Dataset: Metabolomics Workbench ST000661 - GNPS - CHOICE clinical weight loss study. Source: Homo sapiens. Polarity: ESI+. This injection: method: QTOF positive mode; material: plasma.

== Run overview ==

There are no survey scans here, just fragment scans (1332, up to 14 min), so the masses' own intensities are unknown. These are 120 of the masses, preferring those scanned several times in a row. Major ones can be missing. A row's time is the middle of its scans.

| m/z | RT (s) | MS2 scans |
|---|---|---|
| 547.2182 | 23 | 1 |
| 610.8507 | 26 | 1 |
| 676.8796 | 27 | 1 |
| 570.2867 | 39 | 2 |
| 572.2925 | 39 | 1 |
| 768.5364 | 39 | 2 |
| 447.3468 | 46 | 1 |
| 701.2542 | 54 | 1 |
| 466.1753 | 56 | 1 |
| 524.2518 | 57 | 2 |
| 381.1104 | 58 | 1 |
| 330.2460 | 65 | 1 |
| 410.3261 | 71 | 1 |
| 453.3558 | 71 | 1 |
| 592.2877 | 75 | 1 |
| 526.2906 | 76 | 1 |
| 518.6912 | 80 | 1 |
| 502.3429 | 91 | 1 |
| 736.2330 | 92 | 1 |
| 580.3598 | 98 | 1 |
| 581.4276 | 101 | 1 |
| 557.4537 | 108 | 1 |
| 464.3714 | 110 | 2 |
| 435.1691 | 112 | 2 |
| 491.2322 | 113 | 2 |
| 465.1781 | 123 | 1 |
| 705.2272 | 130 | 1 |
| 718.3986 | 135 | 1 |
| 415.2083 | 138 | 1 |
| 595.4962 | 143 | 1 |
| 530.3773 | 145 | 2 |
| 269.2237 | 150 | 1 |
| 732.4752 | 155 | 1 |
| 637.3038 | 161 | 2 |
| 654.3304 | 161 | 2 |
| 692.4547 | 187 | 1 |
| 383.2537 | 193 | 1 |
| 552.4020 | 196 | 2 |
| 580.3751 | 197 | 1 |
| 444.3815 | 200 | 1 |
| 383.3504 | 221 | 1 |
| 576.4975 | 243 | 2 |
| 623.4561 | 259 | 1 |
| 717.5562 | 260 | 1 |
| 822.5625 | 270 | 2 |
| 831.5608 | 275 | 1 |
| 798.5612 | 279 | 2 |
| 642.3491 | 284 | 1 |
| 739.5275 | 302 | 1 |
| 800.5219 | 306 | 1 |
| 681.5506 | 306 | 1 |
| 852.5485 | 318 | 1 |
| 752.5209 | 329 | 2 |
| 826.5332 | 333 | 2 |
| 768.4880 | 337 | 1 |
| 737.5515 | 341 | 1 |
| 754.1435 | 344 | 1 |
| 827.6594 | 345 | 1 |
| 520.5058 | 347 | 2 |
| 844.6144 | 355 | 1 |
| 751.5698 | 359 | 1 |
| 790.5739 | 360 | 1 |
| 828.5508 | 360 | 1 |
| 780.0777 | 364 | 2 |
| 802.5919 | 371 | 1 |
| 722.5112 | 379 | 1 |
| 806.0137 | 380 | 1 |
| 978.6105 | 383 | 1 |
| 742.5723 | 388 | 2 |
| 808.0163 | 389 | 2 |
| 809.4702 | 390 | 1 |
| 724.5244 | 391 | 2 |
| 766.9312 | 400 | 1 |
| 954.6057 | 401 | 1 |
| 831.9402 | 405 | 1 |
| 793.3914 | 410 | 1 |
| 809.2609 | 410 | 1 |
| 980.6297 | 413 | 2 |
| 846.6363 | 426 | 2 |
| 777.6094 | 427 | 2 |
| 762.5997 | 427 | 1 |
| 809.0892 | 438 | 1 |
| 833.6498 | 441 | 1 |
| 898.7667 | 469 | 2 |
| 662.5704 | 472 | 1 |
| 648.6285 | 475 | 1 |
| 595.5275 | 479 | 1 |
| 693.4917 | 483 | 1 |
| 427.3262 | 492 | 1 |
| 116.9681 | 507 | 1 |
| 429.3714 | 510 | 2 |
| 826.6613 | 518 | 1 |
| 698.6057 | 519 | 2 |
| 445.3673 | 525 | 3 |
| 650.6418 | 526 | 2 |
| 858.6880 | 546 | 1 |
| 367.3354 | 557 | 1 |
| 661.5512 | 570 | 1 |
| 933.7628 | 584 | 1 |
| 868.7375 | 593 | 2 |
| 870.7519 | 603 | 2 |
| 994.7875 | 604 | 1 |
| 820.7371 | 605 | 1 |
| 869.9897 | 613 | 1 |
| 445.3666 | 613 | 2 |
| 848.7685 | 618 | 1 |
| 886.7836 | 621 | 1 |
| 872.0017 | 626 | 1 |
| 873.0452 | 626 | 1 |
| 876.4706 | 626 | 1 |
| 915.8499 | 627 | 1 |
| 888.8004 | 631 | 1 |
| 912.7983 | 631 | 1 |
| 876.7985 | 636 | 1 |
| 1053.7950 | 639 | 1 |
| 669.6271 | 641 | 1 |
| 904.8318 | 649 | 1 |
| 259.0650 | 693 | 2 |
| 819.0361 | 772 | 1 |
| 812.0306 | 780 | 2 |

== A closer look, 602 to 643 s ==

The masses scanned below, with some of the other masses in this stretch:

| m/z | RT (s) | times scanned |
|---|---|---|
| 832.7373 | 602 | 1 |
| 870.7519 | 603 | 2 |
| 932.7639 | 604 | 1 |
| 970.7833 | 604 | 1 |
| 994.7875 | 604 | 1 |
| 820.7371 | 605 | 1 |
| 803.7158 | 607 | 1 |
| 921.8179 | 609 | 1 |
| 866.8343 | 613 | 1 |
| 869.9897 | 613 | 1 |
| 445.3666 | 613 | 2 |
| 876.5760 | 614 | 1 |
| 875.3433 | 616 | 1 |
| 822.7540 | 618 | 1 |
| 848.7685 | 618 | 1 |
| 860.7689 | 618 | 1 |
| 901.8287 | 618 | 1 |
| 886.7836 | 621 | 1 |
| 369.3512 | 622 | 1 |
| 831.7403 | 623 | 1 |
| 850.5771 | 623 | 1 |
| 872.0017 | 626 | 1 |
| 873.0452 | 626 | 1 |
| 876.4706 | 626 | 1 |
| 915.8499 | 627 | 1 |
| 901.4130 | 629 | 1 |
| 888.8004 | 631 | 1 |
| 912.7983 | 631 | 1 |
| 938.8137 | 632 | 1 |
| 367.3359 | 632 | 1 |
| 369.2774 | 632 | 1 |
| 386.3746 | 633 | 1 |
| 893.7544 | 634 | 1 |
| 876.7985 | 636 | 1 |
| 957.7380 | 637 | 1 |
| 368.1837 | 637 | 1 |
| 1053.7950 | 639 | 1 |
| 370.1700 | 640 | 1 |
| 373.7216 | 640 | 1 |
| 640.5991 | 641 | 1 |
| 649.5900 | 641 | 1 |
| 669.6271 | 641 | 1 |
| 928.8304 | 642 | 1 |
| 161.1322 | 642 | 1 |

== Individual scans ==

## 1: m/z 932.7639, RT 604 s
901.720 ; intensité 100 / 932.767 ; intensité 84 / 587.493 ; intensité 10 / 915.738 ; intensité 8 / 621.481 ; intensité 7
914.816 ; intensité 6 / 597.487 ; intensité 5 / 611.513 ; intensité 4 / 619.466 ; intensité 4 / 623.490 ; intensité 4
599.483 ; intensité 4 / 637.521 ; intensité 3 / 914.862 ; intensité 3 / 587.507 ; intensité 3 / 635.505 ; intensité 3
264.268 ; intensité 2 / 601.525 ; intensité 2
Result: Tentative composition C60H102NO6+. This scan alone may not settle the call.

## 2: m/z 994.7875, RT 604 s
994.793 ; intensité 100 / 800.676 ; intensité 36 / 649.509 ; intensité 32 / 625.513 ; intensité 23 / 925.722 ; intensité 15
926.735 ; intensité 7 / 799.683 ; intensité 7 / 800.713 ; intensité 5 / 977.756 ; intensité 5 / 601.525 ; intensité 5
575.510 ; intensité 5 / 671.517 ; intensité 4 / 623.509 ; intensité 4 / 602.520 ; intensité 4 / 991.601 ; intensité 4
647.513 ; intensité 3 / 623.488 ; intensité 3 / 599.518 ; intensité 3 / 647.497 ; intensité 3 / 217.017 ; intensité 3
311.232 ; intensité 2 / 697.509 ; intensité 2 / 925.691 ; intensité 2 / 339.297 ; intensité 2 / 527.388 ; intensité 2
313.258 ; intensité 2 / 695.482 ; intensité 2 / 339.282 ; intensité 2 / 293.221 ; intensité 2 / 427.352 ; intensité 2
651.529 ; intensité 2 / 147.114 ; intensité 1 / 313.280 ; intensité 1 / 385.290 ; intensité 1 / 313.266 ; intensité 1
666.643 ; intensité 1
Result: Tentative composition C65H104NO6+. This scan alone may not settle the call.
Annotated peaks:
  m/z 599.518 C43H67O+
  m/z 601.525 C42H67NO+•
  m/z 623.509 C44H65NO+•
  m/z 649.509 C42H67NO4+•
  m/z 799.683 C51H91O6+
  m/z 800.713 C51H94NO5+
  m/z 926.735 C61H98O6+•
  m/z 994.793 C65H104NO6+ (precursor)

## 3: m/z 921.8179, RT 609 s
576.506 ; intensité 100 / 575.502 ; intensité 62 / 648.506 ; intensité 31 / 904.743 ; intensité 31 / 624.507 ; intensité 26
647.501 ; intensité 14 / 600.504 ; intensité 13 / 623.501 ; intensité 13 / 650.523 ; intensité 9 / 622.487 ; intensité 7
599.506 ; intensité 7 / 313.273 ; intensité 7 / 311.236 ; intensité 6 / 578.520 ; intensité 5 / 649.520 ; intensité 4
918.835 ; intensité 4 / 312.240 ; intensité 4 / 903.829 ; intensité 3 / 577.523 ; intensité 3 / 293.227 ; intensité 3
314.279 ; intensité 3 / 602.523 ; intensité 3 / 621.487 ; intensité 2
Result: Tentative composition C59H110NaO5+. Another ion of the same compound would help confirm this.

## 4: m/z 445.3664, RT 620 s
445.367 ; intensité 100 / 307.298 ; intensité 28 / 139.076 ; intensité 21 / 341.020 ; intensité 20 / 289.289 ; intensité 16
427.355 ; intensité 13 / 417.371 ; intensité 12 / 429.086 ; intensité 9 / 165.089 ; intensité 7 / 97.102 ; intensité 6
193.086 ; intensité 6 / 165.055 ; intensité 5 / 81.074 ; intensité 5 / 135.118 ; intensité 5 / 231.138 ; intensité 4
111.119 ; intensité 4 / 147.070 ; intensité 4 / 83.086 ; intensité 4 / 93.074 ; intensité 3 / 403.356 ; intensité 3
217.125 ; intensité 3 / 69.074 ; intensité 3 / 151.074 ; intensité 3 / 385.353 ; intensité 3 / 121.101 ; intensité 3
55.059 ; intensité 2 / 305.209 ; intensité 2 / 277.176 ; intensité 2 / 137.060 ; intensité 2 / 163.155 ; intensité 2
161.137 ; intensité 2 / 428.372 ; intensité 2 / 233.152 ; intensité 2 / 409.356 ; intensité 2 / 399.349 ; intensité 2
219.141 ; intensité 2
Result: Reads as siloxane background ion. This scan alone may not settle the call.

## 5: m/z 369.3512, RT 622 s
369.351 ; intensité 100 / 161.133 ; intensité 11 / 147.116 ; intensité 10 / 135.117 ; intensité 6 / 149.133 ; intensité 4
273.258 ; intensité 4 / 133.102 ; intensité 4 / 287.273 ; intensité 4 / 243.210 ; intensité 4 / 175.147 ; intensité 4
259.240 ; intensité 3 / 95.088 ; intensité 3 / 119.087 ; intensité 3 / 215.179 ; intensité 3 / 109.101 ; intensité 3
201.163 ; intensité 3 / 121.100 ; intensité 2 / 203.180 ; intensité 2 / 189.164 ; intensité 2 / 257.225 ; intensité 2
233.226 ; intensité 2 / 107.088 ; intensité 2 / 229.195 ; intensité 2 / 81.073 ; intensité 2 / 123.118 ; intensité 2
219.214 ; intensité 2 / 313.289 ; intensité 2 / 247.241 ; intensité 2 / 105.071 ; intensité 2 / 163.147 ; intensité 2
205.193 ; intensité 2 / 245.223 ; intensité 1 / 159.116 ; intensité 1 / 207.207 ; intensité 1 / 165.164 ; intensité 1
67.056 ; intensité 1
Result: Tentatively Cholesterol, CC(C)CCCC(C)C1CCC2C3CC=C4CC(O)CCC4(C)C3CCC12C or a related isomer (C27H46O, [M+H-H2O]+). Likely class: Steroids and steroid derivatives.
Annotated peaks:
  m/z 105.071 C8H9+
  m/z 109.101 C8H13+
  m/z 119.087 C9H11+
  m/z 133.102 C10H13+
  m/z 135.117 C10H15+
  m/z 149.133 C11H17+
  m/z 161.133 C12H17+
  m/z 165.164 C12H21+
  m/z 189.164 C14H21+
  m/z 203.180 C15H23+
  m/z 229.195 C17H25+
  m/z 233.226 C17H29+
  m/z 273.258 C20H33+ (loss of C7H12)
  m/z 287.273 C21H35+ (loss of C6H10)
  m/z 313.289 C23H37+ (loss of C4H8)
  m/z 369.351 C27H45+ (precursor)
Candidates for C27H46O [M+H-H2O]+, with the chance of each:
  Cholesterol, CC(C)CCCC(C)C1CCC2C3CC=C4CC(O)CCC4(C)C3CCC12C, p=44%
  not listed, p=56%

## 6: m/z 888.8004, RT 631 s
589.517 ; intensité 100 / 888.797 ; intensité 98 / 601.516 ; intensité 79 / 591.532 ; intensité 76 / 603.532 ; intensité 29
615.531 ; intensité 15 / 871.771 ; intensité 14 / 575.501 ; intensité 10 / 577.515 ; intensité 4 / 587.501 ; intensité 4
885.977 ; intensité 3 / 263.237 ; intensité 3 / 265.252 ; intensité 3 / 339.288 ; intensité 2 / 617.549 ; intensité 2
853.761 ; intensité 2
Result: Level 3: TG 53:3 | C56H102O6 | [M+NH4]+.

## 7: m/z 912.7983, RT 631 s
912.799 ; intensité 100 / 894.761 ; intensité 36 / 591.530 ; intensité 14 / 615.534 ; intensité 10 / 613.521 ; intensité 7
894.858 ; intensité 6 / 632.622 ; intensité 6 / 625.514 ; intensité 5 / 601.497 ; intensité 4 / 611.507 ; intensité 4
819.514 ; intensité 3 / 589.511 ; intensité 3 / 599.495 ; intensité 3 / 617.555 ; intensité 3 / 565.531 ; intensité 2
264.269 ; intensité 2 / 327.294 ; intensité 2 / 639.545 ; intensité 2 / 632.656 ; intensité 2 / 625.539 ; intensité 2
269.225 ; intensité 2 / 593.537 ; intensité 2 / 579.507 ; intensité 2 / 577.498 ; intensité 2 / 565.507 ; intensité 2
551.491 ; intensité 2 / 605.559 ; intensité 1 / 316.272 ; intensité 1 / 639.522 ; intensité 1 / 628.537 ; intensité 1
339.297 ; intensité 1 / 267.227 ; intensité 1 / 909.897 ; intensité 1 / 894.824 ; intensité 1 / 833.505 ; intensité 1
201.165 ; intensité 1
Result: The ion is C58H106NO6+.

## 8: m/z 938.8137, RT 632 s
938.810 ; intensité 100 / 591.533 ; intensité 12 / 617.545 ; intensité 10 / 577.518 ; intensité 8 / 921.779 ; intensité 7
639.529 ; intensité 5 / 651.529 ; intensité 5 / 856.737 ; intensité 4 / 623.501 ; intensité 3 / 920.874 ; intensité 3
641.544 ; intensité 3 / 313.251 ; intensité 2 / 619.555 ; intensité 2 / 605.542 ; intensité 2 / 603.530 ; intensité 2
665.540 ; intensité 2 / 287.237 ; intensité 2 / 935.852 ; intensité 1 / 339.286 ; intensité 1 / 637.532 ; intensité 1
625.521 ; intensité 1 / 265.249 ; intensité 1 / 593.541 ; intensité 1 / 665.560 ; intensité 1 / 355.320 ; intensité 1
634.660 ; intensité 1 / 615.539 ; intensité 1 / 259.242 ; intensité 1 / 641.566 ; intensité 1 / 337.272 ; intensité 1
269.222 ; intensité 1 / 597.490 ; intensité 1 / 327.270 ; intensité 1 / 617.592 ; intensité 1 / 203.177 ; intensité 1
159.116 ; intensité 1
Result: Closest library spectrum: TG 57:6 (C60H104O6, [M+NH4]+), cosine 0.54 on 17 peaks; too weak to name it.

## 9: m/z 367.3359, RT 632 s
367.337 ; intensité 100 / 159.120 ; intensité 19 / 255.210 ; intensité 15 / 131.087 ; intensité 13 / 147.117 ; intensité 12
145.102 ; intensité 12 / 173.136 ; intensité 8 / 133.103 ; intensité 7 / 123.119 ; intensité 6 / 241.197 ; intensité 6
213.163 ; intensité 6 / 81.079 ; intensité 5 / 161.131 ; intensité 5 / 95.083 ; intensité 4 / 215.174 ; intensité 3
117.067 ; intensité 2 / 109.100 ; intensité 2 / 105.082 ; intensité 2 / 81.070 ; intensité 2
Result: Tentative composition C27H43+.

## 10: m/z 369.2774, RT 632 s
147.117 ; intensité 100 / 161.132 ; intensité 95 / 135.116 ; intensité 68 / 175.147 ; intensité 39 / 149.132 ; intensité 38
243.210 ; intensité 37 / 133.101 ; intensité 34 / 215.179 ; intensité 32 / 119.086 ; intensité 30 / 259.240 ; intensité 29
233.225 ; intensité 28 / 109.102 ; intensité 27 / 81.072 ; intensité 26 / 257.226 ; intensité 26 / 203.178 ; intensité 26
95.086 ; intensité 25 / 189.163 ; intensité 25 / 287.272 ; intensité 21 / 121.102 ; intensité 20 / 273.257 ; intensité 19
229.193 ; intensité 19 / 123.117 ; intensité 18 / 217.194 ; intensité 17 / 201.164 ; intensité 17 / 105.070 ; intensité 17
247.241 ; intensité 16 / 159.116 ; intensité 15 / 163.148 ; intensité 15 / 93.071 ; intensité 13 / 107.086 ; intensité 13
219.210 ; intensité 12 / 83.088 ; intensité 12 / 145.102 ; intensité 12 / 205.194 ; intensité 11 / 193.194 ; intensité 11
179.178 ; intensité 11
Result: Tentative composition C25H37O2+. This spectrum alone may not be enough to confirm it.
Annotated peaks:
  m/z 93.071 C7H9+
  m/z 95.086 C7H11+
  m/z 105.070 C8H9+
  m/z 107.086 C8H11+
  m/z 109.102 C8H13+
  m/z 119.086 C9H11+
  m/z 121.102 C9H13+
  m/z 123.117 C9H15+
  m/z 133.101 C10H13+
  m/z 135.116 C10H15+
  m/z 145.102 C11H13+
  m/z 147.117 C11H15+
  m/z 149.132 C11H17+
  m/z 159.116 C12H15+
  m/z 161.132 C12H17+
  m/z 163.148 C12H19+
  m/z 201.164 C15H21+
  m/z 215.179 C16H23+
  m/z 219.210 C16H27+
  m/z 243.210 C18H27+
  m/z 257.226 C19H29+
  m/z 273.257 C20H33+ (loss of C5H4O2)
  m/z 287.272 C21H35+ (loss of C4H2O2)

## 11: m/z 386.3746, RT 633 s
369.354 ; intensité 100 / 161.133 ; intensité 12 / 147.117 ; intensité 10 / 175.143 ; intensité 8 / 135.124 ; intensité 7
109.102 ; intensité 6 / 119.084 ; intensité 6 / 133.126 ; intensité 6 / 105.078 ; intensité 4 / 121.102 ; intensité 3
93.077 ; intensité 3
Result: The ion is C27H48N+. Likely class: Steroids and steroid derivatives.
Annotated peaks:
  m/z 109.102 C8H13+
  m/z 147.117 C11H15+
  m/z 161.133 C12H17+
  m/z 369.354 C27H45+ (loss of NH3)

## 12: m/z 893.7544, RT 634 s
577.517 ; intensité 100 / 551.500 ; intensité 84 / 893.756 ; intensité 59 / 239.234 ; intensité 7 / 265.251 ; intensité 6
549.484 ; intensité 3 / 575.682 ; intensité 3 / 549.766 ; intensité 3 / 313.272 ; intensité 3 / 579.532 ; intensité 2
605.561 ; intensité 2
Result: Elutes with scan 6, and the two masses fit one molecule, C56H102O6, as [M+NH4]+ there and [M+Na]+ here. So this ion is probably C56H102NaO6+.
Annotated peaks:
  m/z 265.251 C16H34NaO+
  m/z 551.500 C33H68NaO4+
  m/z 893.756 C56H102NaO6+ (precursor)

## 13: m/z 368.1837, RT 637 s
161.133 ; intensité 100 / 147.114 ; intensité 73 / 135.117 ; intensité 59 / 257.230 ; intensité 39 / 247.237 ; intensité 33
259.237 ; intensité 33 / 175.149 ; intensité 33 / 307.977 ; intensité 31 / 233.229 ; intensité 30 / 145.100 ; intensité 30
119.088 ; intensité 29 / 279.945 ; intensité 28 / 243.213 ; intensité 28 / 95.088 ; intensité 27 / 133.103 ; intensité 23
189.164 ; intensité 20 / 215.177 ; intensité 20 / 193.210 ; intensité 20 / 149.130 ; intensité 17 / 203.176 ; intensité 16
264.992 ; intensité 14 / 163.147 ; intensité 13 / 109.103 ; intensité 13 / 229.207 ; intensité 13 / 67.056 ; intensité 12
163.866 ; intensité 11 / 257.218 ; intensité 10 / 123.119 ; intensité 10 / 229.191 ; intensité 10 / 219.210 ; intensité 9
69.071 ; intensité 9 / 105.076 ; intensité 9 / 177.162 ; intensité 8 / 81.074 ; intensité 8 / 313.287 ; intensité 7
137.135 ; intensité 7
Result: Tentative composition C22H26NO4+. This scan alone may not settle the call. Some main peaks are unassigned, so the spectrum may be mixed.

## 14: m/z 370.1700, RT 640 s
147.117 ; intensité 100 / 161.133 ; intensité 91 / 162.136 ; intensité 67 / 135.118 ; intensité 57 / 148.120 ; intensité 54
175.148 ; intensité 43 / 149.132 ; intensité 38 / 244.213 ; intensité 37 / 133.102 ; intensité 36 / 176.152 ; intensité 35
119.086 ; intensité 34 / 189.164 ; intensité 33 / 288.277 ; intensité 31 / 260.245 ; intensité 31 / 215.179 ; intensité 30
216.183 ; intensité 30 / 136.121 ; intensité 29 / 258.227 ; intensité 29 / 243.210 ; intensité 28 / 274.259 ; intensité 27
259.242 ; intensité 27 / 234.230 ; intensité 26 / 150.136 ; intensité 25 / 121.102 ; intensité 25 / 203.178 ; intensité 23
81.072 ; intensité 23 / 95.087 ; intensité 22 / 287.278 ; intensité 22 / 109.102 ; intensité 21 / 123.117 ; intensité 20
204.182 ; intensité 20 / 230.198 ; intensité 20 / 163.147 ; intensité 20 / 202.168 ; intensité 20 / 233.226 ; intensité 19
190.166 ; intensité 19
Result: Low-mass fragments fit 161.133 C12H17+, 149.132 C11H17+, 147.117 C11H15+, 135.118 C10H15+, 133.102 C10H13+, 123.117 C9H15+, 121.102 C9H13+, 119.086 C9H11+, 109.102 C8H13+.

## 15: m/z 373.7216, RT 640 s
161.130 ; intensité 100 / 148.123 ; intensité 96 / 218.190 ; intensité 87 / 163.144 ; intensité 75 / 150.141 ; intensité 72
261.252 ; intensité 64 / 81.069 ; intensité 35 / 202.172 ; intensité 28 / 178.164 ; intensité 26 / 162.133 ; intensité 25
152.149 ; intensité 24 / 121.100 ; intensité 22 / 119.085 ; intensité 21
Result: Low-mass fragments fit 163.144 C7H19N2O2+, 119.085 C9H11+.

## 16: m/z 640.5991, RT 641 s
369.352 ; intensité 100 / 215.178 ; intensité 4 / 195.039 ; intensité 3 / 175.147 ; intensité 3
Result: Likely the lipid CE 16:1 (C43H74O2, [M+NH4]+).
Annotated peaks:
  m/z 369.352 C27H45+

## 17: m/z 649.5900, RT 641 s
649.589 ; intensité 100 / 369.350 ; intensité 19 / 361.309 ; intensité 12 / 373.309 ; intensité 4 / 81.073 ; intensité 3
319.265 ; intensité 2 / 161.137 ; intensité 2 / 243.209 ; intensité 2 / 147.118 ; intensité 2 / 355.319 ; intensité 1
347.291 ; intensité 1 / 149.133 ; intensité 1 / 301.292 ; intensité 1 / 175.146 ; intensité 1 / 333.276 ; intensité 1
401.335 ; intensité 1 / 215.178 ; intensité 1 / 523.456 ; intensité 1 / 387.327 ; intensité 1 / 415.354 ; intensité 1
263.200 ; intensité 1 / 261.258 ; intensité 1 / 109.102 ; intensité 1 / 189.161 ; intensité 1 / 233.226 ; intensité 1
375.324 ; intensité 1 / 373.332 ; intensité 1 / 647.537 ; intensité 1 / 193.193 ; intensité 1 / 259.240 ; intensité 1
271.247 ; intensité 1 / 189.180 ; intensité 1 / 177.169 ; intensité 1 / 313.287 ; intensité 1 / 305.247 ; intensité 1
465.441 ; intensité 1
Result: Tentative composition C45H77O2+. This scan alone may not settle the call.

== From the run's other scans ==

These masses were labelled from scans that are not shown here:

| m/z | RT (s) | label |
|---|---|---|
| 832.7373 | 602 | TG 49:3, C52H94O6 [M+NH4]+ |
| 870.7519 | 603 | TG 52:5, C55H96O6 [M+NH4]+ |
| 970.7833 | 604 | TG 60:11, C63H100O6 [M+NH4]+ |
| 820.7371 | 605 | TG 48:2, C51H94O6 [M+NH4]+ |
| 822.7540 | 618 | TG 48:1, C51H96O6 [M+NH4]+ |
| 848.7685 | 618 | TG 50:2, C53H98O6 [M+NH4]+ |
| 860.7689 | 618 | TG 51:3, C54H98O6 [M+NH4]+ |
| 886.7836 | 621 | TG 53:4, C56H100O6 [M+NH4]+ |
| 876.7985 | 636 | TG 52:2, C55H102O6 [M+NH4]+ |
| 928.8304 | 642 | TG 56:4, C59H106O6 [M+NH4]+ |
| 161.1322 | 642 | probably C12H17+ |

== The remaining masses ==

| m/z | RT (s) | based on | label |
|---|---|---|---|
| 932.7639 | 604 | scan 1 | tentatively C60H102NO6+ |
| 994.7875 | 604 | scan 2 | tentatively C65H104NO6+ |
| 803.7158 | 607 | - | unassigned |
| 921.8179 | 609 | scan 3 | tentatively C59H110NaO5+ |
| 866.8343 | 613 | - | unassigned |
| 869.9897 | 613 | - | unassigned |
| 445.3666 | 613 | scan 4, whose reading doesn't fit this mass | unassigned |
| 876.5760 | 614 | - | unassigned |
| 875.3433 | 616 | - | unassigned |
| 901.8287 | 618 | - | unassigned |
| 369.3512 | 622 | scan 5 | tentatively Cholesterol or an isomer, C27H46O [M+H-H2O]+ |
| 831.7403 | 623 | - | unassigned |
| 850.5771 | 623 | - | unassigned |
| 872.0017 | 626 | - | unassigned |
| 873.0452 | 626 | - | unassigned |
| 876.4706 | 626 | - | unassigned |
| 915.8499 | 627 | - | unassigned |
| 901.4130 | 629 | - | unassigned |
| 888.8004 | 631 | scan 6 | TG 53:3, C56H102O6 [M+NH4]+ |
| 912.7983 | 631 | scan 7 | probably C58H106NO6+ |
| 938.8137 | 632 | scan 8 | unassigned |
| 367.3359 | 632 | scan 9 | tentatively C27H43+ |
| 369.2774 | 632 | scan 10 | tentatively C25H37O2+ |
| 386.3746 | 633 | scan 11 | C27H48N+ |
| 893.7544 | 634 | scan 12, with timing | probably [M+Na]+ of the molecule that gives 888.8004 (TG 53:3) |
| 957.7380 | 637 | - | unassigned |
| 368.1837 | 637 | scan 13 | tentatively C22H26NO4+ (the spectrum may be mixed) |
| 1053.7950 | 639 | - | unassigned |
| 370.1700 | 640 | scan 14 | unassigned |
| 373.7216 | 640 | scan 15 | unassigned |
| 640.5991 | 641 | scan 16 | likely CE 16:1, C43H74O2 [M+NH4]+ |
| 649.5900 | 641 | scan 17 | tentatively C45H77O2+ |
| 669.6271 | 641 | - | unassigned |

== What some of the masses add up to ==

- At 631 s, 2 masses probably come from one molecule, TG 53:3 (C56H102O6): 888.8004 [M+NH4]+ and 893.7544 [M+Na]+.